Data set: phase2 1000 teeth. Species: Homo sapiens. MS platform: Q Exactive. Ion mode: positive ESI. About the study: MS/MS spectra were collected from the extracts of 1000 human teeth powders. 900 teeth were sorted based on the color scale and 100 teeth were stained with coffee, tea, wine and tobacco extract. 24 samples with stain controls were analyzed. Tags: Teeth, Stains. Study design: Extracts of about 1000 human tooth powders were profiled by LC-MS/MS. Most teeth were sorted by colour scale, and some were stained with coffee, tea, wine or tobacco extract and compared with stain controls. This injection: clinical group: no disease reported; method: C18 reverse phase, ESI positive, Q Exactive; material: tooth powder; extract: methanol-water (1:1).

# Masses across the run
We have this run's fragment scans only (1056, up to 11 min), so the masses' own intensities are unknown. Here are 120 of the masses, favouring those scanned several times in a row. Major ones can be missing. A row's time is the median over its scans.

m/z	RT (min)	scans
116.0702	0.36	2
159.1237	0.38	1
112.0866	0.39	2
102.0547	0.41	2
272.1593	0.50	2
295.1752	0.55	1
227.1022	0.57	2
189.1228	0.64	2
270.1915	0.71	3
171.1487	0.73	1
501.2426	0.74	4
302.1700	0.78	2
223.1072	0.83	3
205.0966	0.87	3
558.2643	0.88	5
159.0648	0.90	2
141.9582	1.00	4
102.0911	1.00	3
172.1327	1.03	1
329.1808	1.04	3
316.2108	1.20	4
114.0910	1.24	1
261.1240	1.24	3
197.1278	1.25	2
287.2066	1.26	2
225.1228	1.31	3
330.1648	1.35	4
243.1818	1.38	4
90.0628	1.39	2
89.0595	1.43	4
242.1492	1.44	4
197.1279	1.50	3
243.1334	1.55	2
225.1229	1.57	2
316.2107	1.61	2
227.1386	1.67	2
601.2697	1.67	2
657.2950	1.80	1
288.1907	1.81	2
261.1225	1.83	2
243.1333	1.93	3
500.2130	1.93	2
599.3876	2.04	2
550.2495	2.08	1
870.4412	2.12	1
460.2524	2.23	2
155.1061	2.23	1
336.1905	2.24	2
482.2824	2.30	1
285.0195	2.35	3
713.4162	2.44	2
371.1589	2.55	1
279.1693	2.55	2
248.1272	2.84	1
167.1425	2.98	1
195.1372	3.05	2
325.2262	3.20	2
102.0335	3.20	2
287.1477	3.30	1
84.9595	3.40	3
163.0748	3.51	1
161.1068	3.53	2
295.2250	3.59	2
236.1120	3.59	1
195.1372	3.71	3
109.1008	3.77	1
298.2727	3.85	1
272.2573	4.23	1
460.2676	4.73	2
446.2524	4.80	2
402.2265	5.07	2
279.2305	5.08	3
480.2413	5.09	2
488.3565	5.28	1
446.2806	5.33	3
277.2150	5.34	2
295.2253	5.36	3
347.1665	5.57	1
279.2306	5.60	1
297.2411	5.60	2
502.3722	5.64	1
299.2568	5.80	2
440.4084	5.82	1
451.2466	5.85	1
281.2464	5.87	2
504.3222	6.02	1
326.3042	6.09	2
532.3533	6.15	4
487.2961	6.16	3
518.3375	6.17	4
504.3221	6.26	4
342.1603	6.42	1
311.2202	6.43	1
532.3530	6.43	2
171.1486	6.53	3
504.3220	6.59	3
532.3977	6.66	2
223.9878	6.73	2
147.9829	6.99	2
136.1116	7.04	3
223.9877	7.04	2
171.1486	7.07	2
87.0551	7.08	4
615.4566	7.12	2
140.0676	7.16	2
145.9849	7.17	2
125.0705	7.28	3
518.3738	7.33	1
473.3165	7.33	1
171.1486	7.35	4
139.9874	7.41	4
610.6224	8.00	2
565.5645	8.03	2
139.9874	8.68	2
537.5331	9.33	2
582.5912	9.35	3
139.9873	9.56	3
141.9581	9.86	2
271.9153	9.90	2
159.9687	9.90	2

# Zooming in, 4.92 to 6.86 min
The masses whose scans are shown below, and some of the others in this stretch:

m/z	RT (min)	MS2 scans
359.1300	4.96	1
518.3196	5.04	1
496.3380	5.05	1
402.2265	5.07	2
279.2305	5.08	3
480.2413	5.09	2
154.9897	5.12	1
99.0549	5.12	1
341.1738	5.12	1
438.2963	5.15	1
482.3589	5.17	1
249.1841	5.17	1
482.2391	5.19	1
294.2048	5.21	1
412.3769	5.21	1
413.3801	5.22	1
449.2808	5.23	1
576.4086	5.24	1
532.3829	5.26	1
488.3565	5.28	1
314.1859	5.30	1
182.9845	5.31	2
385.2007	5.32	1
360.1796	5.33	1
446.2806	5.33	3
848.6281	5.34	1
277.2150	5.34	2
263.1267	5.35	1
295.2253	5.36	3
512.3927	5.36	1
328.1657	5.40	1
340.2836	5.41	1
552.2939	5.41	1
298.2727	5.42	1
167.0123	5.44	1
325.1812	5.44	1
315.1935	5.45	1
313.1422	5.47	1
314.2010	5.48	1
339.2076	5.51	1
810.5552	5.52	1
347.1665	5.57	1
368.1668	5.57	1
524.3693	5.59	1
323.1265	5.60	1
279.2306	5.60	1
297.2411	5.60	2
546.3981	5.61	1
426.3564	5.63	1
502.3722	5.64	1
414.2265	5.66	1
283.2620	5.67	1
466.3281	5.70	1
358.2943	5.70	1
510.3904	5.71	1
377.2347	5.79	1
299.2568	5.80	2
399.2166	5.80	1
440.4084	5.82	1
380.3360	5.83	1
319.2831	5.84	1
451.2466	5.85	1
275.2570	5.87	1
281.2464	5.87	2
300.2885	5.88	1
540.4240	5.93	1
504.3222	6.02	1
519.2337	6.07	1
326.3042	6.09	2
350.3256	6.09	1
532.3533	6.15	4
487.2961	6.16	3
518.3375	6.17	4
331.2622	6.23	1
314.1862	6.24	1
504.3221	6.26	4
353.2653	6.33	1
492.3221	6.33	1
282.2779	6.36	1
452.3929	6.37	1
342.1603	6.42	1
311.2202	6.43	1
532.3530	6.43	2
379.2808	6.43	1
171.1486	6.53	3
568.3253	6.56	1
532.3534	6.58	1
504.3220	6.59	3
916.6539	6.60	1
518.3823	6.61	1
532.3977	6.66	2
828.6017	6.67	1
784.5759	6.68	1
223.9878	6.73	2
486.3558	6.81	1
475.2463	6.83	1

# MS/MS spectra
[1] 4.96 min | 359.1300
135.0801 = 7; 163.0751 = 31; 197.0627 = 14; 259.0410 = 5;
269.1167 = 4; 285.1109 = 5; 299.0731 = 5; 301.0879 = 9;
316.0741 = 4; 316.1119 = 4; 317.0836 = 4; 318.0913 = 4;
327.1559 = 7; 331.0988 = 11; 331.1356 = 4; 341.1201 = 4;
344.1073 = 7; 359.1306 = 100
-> The ion is best explained as C20H23O4S+.
Peak formulas, by exact mass:
  359.1306 C20H23O4S+ (precursor)
  344.1073 C19H20O4S+•
  341.1201 C20H21O3S+
  331.1356 C19H23O3S+
  331.0988 C18H19O4S+
  318.0913 C17H18O4S+•
  317.0836 C17H17O4S+
  316.1119 C18H20O3S+•
  301.0879 C17H17O3S+
  299.0731 C17H15O3S+
  285.1109 C17H17O4+
  269.1167 C17H17O3+
  259.0410 C14H11O3S+
  197.0627 C10H13O2S+
  163.0751 C10H11O2+
  135.0801 C9H11O+

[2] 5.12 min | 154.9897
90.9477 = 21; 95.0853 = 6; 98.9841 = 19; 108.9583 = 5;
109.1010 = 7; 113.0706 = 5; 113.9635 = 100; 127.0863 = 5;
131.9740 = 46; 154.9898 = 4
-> Reads as inorganic or metal-containing ion.

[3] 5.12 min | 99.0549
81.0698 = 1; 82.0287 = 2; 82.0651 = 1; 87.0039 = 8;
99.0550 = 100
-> Likely formula C4H6N2O ([M+H]+, ion C4H7N2O+).

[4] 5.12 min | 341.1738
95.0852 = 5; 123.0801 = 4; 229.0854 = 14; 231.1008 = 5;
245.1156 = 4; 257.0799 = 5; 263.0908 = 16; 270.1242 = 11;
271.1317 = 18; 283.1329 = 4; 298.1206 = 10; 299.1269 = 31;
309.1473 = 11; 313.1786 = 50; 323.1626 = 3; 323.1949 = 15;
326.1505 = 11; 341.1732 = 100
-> Ion formula C21H25O4+; adduct and structure open.
Peak formulas, by exact mass:
  341.1732 C21H25O4+ (precursor)
  326.1505 C20H22O4+•
  323.1626 C21H23O3+
  313.1786 C20H25O3+
  309.1473 C20H21O3+
  299.1269 C18H19O4+
  283.1329 C18H19O3+
  271.1317 C17H19O3+
  270.1242 C17H18O3+•
  257.0799 C15H13O4+
  231.1008 C14H15O3+
  229.0854 C14H13O3+
  123.0801 C8H11O+
  95.0852 C7H11+

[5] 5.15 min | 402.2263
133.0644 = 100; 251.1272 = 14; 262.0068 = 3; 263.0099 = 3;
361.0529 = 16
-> Likely formula C23H28O5 ([M+NH4]+, ion C23H32NO5+). Likely class: Benzene and substituted derivatives. This scan alone may not settle the call.
Peak formulas, by exact mass:
  251.1272 C14H19O4+
  133.0644 C9H9O+
Candidates for C23H28O5 [M+NH4]+, with the chance of each:
  0.18 C=C(C)C(=O)OCCOc1ccc(C(C)(C)c2ccc(OCCO)cc2)cc1 (in silico)
  0.82 none of these

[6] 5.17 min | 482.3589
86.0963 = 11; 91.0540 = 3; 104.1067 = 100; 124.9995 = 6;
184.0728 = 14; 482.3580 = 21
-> Probably LPC O-16:0, C24H52NO6P, as [M+H]+.
Peak formulas, by exact mass:
  482.3580 C24H53NO6P+ (precursor)
  184.0728 C5H15NO4P+
  124.9995 C2H6O4P+
  104.1067 C5H14NO+
  86.0963 C5H12N+

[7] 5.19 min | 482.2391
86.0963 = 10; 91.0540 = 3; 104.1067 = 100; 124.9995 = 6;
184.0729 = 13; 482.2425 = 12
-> Fragments with one fitting formula: 104.1067 C5H14NO+, 86.0963 C5H12N+.

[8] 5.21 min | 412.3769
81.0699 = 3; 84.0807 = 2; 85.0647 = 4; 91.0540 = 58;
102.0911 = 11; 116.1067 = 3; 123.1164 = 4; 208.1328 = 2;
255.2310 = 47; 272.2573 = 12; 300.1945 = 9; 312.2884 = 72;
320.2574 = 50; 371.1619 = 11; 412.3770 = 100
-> Likely formula C25H49NO3 ([M+H]+, ion C25H50NO3+). Likely class: Fatty Acyls. This scan alone may not settle the call.
Peak formulas, by exact mass:
  412.3770 C25H50NO3+ (precursor)
  312.2884 C19H38NO2+
  272.2573 C16H34NO2+
  255.2310 C16H31O2+
  123.1164 C9H15+
  116.1067 C6H14NO+
  102.0911 C5H12NO+
  91.0540 C7H7+
  85.0647 C5H9O+
Candidates for C25H49NO3 [M+H]+, with the chance of each:
  0.16 CCCCCCCCCCCCCC(=O)OCCN1C(C)(C)CC(O)CC1(C)C (in silico)
  0.84 none of these

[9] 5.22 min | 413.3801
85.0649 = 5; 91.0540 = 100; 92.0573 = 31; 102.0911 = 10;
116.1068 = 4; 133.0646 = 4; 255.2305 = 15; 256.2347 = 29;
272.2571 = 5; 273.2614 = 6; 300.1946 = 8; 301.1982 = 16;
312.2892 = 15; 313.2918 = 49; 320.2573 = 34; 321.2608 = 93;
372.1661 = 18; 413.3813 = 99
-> Ion formula probably C25H50NO3+. What was isolated is the M+1 isotope of that ion.

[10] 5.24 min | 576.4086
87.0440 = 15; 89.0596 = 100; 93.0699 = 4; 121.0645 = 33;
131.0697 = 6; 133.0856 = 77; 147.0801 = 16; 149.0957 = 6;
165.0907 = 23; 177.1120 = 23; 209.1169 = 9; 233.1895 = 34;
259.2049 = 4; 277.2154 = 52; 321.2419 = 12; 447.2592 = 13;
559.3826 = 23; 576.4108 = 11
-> Tentatively Anapoe-X-114, CC(C)(C)CC(C)(C)c1ccc(OCCOCCOCCOCCOCCOCCOCCOCCO)cc1 (C30H54O9, [M+NH4]+).
Peak formulas, by exact mass:
  576.4108 C30H58NO9+ (precursor)
  559.3826 C30H55O9+
  447.2592 C22H39O9+
  277.2154 C18H29O2+
  259.2049 C18H27O+
  233.1895 C16H25O+
  209.1169 C12H17O3+
  177.1120 C8H17O4+
  165.0907 C10H13O2+
  149.0957 C10H13O+
  147.0801 C10H11O+
  133.0856 C6H13O3+
  131.0697 C6H11O3+
  121.0645 C8H9O+
  89.0596 C4H9O2+
  87.0440 C4H7O2+
Candidates for C30H54O9 [M+NH4]+, with the chance of each:
  0.53 Anapoe-X-114, CC(C)(C)CC(C)(C)c1ccc(OCCOCCOCCOCCOCCOCCOCCOCCO)cc1
  0.11 CCCCCCCCc1ccc(OCCOCCOCCOCCOCCOCCOCCOCCO)cc1
  0.36 none of these

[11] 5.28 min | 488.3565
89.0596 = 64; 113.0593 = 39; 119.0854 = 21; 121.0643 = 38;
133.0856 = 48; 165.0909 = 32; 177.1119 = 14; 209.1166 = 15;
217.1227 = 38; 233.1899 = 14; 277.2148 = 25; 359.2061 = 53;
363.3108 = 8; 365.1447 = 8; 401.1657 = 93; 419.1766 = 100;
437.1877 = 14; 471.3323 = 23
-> Ion formula C26H50NO7+; adduct and structure open. Likely class: Benzene and substituted derivatives.
Peak formulas, by exact mass:
  471.3323 C26H47O7+
  363.3108 C20H43O5+
  359.2061 C18H31O7+
  233.1899 C16H25O+
  217.1227 C14H17O2+
  209.1166 C12H17O3+
  165.0909 C10H13O2+
  121.0643 C8H9O+
  119.0854 C9H11+
  113.0593 C6H9O2+

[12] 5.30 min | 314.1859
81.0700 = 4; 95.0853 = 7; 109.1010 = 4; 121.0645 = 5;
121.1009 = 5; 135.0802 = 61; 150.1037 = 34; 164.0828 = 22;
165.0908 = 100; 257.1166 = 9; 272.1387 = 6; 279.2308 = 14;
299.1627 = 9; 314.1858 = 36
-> Ion formula probably C18H24N3O2+. This scan alone may not settle the call.
Peak formulas, by exact mass:
  314.1858 C18H24N3O2+ (precursor)
  272.1387 C15H18N3O2+
  165.0908 C10H13O2+
  164.0828 C10H12O2+•
  150.1037 C10H14O+•
  135.0802 C9H11O+
  121.1009 C9H13+
  121.0645 C8H9O+
  109.1010 C8H13+
  95.0853 C7H11+
  81.0700 C6H9+

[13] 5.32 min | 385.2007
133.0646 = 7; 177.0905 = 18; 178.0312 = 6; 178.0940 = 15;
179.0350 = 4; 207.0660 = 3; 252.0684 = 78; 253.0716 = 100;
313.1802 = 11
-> Ion formula probably C18H34NaO5S+. This scan alone may not settle the call. Some main peaks are unassigned, so the spectrum may be mixed.

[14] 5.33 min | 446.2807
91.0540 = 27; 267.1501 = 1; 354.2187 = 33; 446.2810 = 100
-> Tentatively Strepthonium A, CC(C)(C)CC(C)(C)c1ccc(OCCOCC[N+](C)(C)Cc2ccccc2)c(Cl)c1 (C27H41ClNO2, [M]+). Likely class: Benzene and substituted derivatives.
Peak formulas, by exact mass:
  446.2810 C27H41ClNO2+ (precursor)
  354.2187 C20H33ClNO2+
  267.1501 C16H24ClO+
  91.0540 C7H7+
Candidates for C27H41ClNO2 [M]+, with the chance of each:
  0.65 Strepthonium A, CC(C)(C)CC(C)(C)c1ccc(OCCOCC[N+](C)(C)Cc2ccccc2)c(Cl)c1
  0.35 none of these

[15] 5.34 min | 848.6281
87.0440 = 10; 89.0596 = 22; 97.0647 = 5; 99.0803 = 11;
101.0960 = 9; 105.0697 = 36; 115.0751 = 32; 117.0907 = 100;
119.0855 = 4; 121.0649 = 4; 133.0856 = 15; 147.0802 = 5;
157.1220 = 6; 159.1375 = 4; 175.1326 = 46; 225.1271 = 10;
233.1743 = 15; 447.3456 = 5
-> [M+NH4]+ of C42H86O15, probably CC(O)COC(C)COC(C)COC(C)COC(C)COC(C)COC(C)COC(C)COC(C)COC(C)COC(C)COC(C)COC(C)COC(C)CO. Likely class: Organooxygen compounds.
Peak formulas, by exact mass:
  447.3456 C28H47O4+
  233.1743 C12H25O4+
  225.1271 C16H17O+
  175.1326 C9H19O3+
  159.1375 C9H19O2+
  157.1220 C9H17O2+
  147.0802 C10H11O+
  133.0856 C6H13O3+
  119.0855 C9H11+
  117.0907 C6H13O2+
  115.0751 C6H11O2+
  105.0697 C8H9+
  101.0960 C6H13O+
  99.0803 C6H11O+
  97.0647 C6H9O+
  89.0596 C4H9O2+ (piece *COC(C)CO)
  87.0440 C4H7O2+
Candidates for C42H86O15 [M+NH4]+, with the chance of each:
  0.73 CC(O)COC(C)COC(C)COC(C)COC(C)COC(C)COC(C)COC(C)COC(C)COC(C)COC(C)COC(C)COC(C)COC(C)CO
  0.05 OCCCOCCCOCCCOCCCOCCCOCCCOCCCOCCCOCCCOCCCOCCCOCCCOCCCOCCCO
  0.22 none of these

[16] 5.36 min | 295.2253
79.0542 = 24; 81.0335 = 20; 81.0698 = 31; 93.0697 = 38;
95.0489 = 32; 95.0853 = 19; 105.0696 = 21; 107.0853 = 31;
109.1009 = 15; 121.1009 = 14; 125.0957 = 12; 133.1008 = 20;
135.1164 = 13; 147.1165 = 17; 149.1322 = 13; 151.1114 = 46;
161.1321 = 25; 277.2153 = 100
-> Tentatively the lipid FA 18:3;O (C18H30O3, [M+H]+).
Peak formulas, by exact mass:
  277.2153 C18H29O2+
  161.1321 C12H17+
  151.1114 C10H15O+
  149.1322 C11H17+
  147.1165 C11H15+
  135.1164 C10H15+
  133.1008 C10H13+
  125.0957 C8H13O+
  121.1009 C9H13+
  109.1009 C8H13+
  107.0853 C8H11+
  105.0696 C8H9+
  95.0853 C7H11+
  95.0489 C6H7O+
  93.0697 C7H9+
  81.0698 C6H9+
  81.0335 C5H5O+
  79.0542 C6H7+

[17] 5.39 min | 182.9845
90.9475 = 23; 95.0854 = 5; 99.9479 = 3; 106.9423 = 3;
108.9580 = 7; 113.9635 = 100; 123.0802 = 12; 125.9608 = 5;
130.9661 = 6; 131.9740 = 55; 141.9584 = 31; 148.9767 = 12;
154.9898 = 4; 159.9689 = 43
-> Reads as inorganic or metal-containing ion.

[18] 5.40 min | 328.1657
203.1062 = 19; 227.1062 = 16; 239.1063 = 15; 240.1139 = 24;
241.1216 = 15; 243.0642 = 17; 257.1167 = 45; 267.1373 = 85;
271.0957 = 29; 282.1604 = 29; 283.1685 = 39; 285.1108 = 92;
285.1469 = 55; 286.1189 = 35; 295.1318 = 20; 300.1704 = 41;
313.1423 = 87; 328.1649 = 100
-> Losses from the precursor: CO to 300.1704, C3H6 to 286.1189, CH2O2 to 282.1604. Formula candidates: C18H22N3O3+, score 0.45.

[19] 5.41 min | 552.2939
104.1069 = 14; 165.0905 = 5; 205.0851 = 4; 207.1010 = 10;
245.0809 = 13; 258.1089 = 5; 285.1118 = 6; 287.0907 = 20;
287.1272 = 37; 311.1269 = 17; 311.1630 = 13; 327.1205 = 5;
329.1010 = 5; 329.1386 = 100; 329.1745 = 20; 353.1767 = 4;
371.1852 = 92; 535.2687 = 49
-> Ion formula probably C32H42NO7+. Another ion of the same compound would help confirm this.
Peak formulas, by exact mass:
  535.2687 C32H39O7+
  371.1852 C22H27O5+
  329.1745 C20H25O4+
  329.1386 C19H21O5+
  329.1010 C18H17O6+
  311.1630 C20H23O3+
  311.1269 C19H19O4+
  287.1272 C17H19O4+
  287.0907 C16H15O5+
  285.1118 C17H17O4+
  245.0809 C14H13O4+
  207.1010 C12H15O3+
  205.0851 C12H13O3+
  165.0905 C10H13O2+
  104.1069 C5H14NO+

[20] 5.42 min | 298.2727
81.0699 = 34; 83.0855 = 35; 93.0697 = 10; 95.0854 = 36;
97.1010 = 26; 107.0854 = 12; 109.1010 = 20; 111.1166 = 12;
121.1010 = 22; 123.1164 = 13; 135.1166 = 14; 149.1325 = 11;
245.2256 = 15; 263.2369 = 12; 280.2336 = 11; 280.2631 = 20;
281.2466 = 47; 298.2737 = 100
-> Tentatively the lipid NAE 16:1 (C18H35NO2, [M+H]+).
Peak formulas, by exact mass:
  298.2737 C18H36NO2+ (precursor)
  281.2466 C18H33O2+
  280.2631 C18H34NO+
  263.2369 C18H31O+
  245.2256 C18H29+
  149.1325 C11H17+
  135.1166 C10H15+
  123.1164 C9H15+
  121.1010 C9H13+
  111.1166 C8H15+
  109.1010 C8H13+
  107.0854 C8H11+
  97.1010 C7H13+
  95.0854 C7H11+
  93.0697 C7H9+
  83.0855 C6H11+
  81.0699 C6H9+

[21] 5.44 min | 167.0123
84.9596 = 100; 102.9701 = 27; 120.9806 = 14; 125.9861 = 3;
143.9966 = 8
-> Reads as inorganic or metal-containing ion.

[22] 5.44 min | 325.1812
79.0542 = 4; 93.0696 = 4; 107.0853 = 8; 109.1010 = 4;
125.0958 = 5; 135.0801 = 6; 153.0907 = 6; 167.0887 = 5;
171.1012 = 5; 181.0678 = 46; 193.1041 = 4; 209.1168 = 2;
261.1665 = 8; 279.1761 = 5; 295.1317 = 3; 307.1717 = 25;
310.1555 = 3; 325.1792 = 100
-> Losses from the precursor: H2O to 307.1717, CH2O2 to 279.1761, CH2O2 + H2O to 261.1665. Formula candidates: C18H29O3S+, score 0.79. If C18H29O3S+: assigned product ions: 307.1717 C18H27O2S+, 279.1761 C17H27OS+, 261.1665 C17H25S+, 209.1168 C12H17O3+, 193.1041 C12H17S+, 181.0678 C10H13OS+, 171.1012 C9H15O3+, 167.0887 C10H15S+, 153.0907 C9H13O2+, 135.0801 C9H11O+, 125.0958 C8H13O+, 109.1010 C8H13+, 107.0853 C8H11+, 93.0696 C7H9+, 79.0542 C6H7+.

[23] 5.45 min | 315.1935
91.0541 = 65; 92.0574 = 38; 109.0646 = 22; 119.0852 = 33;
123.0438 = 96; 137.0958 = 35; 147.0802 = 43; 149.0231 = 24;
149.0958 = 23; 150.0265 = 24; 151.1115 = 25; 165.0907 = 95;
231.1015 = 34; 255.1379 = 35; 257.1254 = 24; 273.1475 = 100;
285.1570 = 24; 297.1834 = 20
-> Likely formula C20H26O3 ([M+H]+, ion C20H27O3+).
Peak formulas, by exact mass:
  297.1834 C20H25O2+
  273.1475 C17H21O3+
  255.1379 C17H19O2+
  231.1015 C14H15O3+
  165.0907 C10H13O2+
  151.1115 C10H15O+
  149.0958 C10H13O+
  149.0231 C8H5O3+
  147.0802 C10H11O+
  137.0958 C9H13O+
  123.0438 C7H7O2+
  119.0852 C9H11+
  109.0646 C7H9O+
  91.0541 C7H7+
Candidates for C20H26O3 [M+H]+, with the chance of each:
  0.15 Cc1cc(O)c(C(C)C)cc1Oc1cc(C(C)C)c(O)cc1C
  0.05 Cc1cc(O)cc(C(C)C)c1Oc1c(C)cc(O)cc1C(C)C
  0.80 none of these

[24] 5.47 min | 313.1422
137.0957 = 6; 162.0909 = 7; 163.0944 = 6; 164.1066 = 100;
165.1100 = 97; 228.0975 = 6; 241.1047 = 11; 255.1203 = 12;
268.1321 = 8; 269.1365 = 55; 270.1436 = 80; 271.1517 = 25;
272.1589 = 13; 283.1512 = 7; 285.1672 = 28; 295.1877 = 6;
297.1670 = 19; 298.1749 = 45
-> Ion formula probably C19H21O4+. This scan alone may not settle the call.

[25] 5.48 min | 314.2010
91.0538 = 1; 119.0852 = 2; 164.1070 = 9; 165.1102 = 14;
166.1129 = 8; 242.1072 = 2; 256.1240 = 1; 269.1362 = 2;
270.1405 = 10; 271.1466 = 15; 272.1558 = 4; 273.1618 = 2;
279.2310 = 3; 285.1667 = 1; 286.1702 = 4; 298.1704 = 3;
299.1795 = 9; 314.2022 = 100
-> Losses from the precursor: C2H4 to 286.1702. Fragments with one fitting formula: 164.1070 C10H14NO+, 119.0852 C9H11+, 91.0538 C7H7+.

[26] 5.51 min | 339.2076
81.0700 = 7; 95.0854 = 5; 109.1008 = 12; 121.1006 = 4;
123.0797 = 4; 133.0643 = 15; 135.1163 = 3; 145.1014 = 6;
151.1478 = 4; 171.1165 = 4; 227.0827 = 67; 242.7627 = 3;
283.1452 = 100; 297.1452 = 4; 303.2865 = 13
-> Losses from the precursor: C4H8 to 283.1452. Fragments with one fitting formula: 145.1014 C11H13+, 109.1008 C8H13+, 95.0854 C7H11+, 81.0700 C6H9+. Formula candidates: C20H32ClO2+, score 0.10.

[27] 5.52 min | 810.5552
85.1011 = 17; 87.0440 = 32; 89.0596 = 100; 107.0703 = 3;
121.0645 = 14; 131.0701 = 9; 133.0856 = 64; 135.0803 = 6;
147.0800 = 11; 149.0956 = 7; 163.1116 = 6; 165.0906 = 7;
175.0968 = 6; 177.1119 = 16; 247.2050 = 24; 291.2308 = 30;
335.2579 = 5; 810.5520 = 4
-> [M+NH4]+ of C41H76O14; a weak lead is CCCCCCCCCc1ccc(OCCOCCOCCOCCOCCOCCOCCOCCOCCOCCOCCOCCOCCO)cc1 or something close to it. Likely class: Phenol ethers.
Peak formulas, by exact mass:
  810.5520 C41H80NO14+ (precursor)
  335.2579 C21H35O3+
  291.2308 C19H31O2+
  247.2050 C17H27O+
  177.1119 C8H17O4+
  175.0968 C8H15O4+
  165.0906 C10H13O2+
  163.1116 C11H15O+
  149.0956 C10H13O+
  147.0800 C10H11O+
  135.0803 C9H11O+
  133.0856 C6H13O3+
  131.0701 C6H11O3+
  121.0645 C8H9O+
  89.0596 C4H9O2+
  87.0440 C4H7O2+
  85.1011 C6H13+
Candidates for C41H76O14 [M+NH4]+, with the chance of each:
  0.23 CCCCCCCCCc1ccc(OCCOCCOCCOCCOCCOCCOCCOCCOCCOCCOCCOCCOCCO)cc1
  0.05 CCCCCCC(C)(C)c1ccc(OCCOCCOCCOCCOCCOCCOCCOCCOCCOCCOCCOCCOCCO)cc1
  0.05 CCC(C)CCC(CC)c1ccc(OCCOCCOCCOCCOCCOCCOCCOCCOCCOCCOCCOCCOCCO)cc1
  0.03 CCCCCC(C)(CC)c1ccc(OCCOCCOCCOCCOCCOCCOCCOCCOCCOCCOCCOCCOCCO)cc1
  0.64 none of these

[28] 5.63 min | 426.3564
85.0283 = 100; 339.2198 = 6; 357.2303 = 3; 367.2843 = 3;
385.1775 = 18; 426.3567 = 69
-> acylcarnitine; CAR 18:1; C25H47NO4; [M+H]+.
Peak formulas, by exact mass:
  426.3567 C25H48NO4+ (precursor)
  85.0283 C4H5O2+

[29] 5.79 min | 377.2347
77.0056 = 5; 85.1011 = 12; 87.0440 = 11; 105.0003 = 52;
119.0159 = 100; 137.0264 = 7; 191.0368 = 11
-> Likely formula C19H36O5S ([M+H]+, ion C19H37O5S+). Likely class: Carboxylic acids and derivatives.
Peak formulas, by exact mass:
  191.0368 C7H11O4S+
  137.0264 C4H9O3S+
  119.0159 C4H7O2S+
  105.0003 C3H5O2S+
  87.0440 C4H7O2+
  85.1011 C6H13+
  77.0056 C2H5OS+

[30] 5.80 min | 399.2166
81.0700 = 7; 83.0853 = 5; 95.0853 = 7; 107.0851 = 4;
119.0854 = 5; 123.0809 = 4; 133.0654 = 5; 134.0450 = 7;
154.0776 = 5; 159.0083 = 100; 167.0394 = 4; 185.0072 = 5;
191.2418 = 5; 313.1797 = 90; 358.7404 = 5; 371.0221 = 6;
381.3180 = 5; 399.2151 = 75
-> Appears at about the same time as scan 29, and together they fit one molecule, C19H36O5S, as [M+H]+ there and [M+Na]+ here. So this ion is probably C19H36NaO5S+.
Peak formulas, by exact mass:
  399.2151 C19H36NaO5S+ (precursor)
  313.1797 C15H30NaO3S+
  159.0083 C4H8NaO3S+
  133.0654 C9H9O+
  123.0809 C8H11O+
  119.0854 C9H11+
  107.0851 C8H11+
  95.0853 C7H11+
  83.0853 C6H11+
  81.0700 C6H9+

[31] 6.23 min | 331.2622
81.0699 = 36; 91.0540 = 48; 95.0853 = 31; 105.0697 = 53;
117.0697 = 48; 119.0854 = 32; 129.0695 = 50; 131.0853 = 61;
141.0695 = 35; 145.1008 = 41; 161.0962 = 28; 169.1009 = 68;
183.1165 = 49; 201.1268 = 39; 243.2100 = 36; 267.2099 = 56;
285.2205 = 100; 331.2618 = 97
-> Ion formula C22H35O2+; adduct and structure open.
Peak formulas, by exact mass:
  331.2618 C22H35O2+ (precursor)
  285.2205 C20H29O+
  267.2099 C20H27+
  243.2100 C18H27+
  201.1268 C14H17O+
  169.1009 C13H13+
  161.0962 C11H13O+
  145.1008 C11H13+
  141.0695 C11H9+
  131.0853 C10H11+
  129.0695 C10H9+
  119.0854 C9H11+
  117.0697 C9H9+
  105.0697 C8H9+
  95.0853 C7H11+
  91.0540 C7H7+
  81.0699 C6H9+

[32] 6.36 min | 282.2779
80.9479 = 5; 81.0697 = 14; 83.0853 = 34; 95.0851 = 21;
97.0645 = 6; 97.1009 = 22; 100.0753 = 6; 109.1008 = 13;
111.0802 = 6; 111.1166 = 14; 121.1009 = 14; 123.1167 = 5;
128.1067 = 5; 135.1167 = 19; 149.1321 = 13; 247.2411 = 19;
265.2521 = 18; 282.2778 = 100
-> Ion formula C18H36NO+; adduct and structure open. Likely class: Fatty Acyls.
Peak formulas, by exact mass:
  282.2778 C18H36NO+ (precursor)
  265.2521 C18H33O+
  247.2411 C18H31+
  149.1321 C11H17+
  135.1167 C10H15+
  128.1067 C7H14NO+
  123.1167 C9H15+
  121.1009 C9H13+
  111.1166 C8H15+
  111.0802 C7H11O+
  109.1008 C8H13+
  100.0753 C5H10NO+
  97.1009 C7H13+
  97.0645 C6H9O+
  95.0851 C7H11+
  83.0853 C6H11+
  81.0697 C6H9+

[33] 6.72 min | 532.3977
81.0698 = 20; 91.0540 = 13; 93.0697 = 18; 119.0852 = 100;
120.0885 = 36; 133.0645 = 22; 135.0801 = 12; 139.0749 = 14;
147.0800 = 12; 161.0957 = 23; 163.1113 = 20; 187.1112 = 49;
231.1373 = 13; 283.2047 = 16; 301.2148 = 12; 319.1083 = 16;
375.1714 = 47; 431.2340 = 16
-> Ion formula probably C32H54NO5+. Another ion of the same compound would help confirm this.
Peak formulas, by exact mass:
  301.2148 C20H29O2+
  283.2047 C20H27O+
  231.1373 C15H19O2+
  187.1112 C13H15O+
  163.1113 C11H15O+
  161.0957 C11H13O+
  147.0800 C10H11O+
  139.0749 C8H11O2+
  135.0801 C9H11O+
  133.0645 C9H9O+
  119.0852 C9H11+
  93.0697 C7H9+
  91.0540 C7H7+
  81.0698 C6H9+

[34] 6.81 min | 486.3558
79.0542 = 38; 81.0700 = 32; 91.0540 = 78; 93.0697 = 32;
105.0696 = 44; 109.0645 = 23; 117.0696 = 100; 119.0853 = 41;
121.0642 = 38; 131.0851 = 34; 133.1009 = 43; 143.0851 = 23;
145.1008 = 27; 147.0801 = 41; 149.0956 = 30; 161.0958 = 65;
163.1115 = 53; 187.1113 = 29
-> Ion formula probably C30H48NO4+.
Peak formulas, by exact mass:
  187.1113 C13H15O+
  163.1115 C11H15O+
  161.0958 C11H13O+
  149.0956 C10H13O+
  147.0801 C10H11O+
  145.1008 C11H13+
  143.0851 C11H11+
  133.1009 C10H13+
  131.0851 C10H11+
  121.0642 C8H9O+
  119.0853 C9H11+
  117.0696 C9H9+
  109.0645 C7H9O+
  105.0696 C8H9+
  93.0697 C7H9+
  91.0540 C7H7+
  81.0700 C6H9+
  79.0542 C6H7+

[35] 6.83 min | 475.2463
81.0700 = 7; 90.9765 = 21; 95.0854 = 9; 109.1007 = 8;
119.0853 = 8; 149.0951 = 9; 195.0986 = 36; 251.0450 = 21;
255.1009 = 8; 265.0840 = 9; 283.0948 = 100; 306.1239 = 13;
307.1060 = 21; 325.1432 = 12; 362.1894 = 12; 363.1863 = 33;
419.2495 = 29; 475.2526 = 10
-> Ion formula probably C30H35O5+.

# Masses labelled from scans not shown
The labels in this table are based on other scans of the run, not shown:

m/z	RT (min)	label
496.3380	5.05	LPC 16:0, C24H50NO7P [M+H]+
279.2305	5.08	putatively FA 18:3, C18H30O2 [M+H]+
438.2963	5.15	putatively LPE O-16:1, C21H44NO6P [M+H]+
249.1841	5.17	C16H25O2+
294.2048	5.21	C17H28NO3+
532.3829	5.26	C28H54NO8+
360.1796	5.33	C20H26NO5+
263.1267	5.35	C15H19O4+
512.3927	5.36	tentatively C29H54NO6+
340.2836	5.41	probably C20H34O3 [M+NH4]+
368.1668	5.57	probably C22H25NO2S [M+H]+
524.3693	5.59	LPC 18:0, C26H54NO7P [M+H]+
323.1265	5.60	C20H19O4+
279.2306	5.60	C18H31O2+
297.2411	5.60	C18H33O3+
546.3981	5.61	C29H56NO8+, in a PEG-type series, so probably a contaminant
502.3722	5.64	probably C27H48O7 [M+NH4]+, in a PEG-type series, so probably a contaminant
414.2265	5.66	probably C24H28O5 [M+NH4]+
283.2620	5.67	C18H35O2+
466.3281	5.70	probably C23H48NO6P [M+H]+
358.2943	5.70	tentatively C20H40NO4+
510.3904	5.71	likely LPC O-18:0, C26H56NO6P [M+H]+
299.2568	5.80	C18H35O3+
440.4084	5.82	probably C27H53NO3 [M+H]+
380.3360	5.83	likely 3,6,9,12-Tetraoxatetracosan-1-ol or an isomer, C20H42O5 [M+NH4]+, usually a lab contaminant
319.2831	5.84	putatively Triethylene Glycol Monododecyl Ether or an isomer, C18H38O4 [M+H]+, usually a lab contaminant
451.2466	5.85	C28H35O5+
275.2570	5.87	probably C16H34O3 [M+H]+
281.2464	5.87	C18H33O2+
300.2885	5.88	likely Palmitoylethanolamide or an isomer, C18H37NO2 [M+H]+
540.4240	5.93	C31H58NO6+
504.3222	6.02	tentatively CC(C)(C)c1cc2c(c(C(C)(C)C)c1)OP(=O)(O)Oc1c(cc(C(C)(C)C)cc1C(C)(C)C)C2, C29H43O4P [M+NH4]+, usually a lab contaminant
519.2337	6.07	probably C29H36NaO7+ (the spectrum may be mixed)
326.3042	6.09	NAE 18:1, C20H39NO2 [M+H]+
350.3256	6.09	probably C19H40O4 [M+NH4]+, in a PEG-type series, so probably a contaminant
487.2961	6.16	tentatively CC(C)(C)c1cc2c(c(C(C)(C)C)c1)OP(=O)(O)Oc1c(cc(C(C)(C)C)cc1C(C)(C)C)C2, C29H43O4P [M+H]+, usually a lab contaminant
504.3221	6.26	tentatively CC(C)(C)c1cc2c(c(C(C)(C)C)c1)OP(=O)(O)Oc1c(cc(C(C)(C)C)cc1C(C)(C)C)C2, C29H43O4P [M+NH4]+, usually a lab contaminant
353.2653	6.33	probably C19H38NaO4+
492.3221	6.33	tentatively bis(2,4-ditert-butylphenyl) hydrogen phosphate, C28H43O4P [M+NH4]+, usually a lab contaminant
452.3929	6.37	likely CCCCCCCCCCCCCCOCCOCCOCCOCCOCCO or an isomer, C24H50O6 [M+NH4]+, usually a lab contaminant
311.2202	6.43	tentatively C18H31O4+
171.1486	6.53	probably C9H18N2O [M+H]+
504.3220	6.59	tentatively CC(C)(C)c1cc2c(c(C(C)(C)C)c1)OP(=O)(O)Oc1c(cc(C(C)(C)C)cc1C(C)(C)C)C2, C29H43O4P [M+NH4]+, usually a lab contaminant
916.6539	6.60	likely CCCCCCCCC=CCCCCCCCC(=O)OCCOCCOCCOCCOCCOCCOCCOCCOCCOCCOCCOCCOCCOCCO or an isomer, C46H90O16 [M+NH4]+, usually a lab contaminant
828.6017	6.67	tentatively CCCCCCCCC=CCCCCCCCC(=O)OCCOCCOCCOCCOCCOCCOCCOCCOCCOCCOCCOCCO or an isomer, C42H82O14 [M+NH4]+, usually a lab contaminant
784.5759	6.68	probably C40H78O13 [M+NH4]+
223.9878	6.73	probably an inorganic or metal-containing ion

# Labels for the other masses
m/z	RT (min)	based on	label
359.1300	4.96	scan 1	C20H23O4S+
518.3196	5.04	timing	probably [M+Na]+ of the molecule that gives 496.3380 (LPC 16:0)
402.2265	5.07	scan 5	probably C23H28O5 [M+NH4]+
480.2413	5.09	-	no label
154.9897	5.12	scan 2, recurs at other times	probably an inorganic or metal-containing ion (perhaps background, or a peak's tail)
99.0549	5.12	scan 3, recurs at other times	probably C4H6N2O [M+H]+ (perhaps background, or a peak's tail)
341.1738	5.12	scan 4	C21H25O4+
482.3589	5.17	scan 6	likely LPC O-16:0, C24H52NO6P [M+H]+
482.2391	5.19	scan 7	no label
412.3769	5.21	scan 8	probably C25H49NO3 [M+H]+
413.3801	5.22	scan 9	perhaps an isotope peak of C25H50NO3+
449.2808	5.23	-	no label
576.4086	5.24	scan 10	tentatively Anapoe-X-114, C30H54O9 [M+NH4]+, usually a lab contaminant
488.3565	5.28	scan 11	C26H50NO7+
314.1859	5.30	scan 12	tentatively C18H24N3O2+
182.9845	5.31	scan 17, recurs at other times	probably an inorganic or metal-containing ion (perhaps background, or a peak's tail)
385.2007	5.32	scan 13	tentatively C18H34NaO5S+ (the spectrum may be mixed)
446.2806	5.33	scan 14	tentatively Strepthonium A, C27H41ClNO2 [M]+
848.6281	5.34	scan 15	likely CC(O)COC(C)COC(C)COC(C)COC(C)COC(C)COC(C)COC(C)COC(C)COC(C)COC(C)COC(C)COC(C)COC(C)CO, C42H86O15 [M+NH4]+, usually a lab contaminant
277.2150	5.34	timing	probably [M+H-H2O]+ of the molecule that gives 295.2253 (tentatively FA 18:3;O)
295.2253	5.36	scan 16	tentatively FA 18:3;O, C18H30O3 [M+H]+
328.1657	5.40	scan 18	no label
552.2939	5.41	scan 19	tentatively C32H42NO7+
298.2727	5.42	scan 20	tentatively NAE 16:1, C18H35NO2 [M+H]+
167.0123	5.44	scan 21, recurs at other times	probably an inorganic or metal-containing ion (perhaps background, or a peak's tail)
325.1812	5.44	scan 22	no label
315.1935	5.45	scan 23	probably C20H26O3 [M+H]+
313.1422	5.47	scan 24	tentatively C19H21O4+
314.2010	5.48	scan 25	no label
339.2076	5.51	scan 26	no label
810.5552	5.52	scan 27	tentatively CCCCCCCCCc1ccc(OCCOCCOCCOCCOCCOCCOCCOCCOCCOCCOCCOCCOCCO)cc1 or an isomer, C41H76O14 [M+NH4]+, usually a lab contaminant
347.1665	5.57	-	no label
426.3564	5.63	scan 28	CAR 18:1, C25H47NO4 [M+H]+
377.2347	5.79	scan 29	probably C19H36O5S [M+H]+
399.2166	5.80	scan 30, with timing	probably [M+Na]+ of the molecule that gives 377.2347 (C19H36O5S)
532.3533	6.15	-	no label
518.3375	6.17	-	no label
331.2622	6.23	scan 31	C22H35O2+
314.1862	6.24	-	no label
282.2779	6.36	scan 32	C18H36NO+
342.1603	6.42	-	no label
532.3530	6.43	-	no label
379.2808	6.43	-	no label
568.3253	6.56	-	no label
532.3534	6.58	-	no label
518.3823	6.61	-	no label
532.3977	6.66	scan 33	tentatively C32H54NO5+
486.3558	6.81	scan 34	tentatively C30H48NO4+
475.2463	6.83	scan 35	tentatively C30H35O5+

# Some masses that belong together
- At 5.05 min, 2 masses probably come from one molecule, LPC 16:0 (C24H50NO7P): 496.3380 [M+H]+ and 518.3196 [M+Na]+.
- At 5.36 min, 2 masses probably come from one molecule, tentatively FA 18:3;O (C18H30O3): 295.2253 [M+H]+ and 277.2150 [M+H-H2O]+.
- At 5.79 min, 2 masses probably come from one molecule, C19H36O5S: 377.2347 [M+H]+ and 399.2166 [M+Na]+.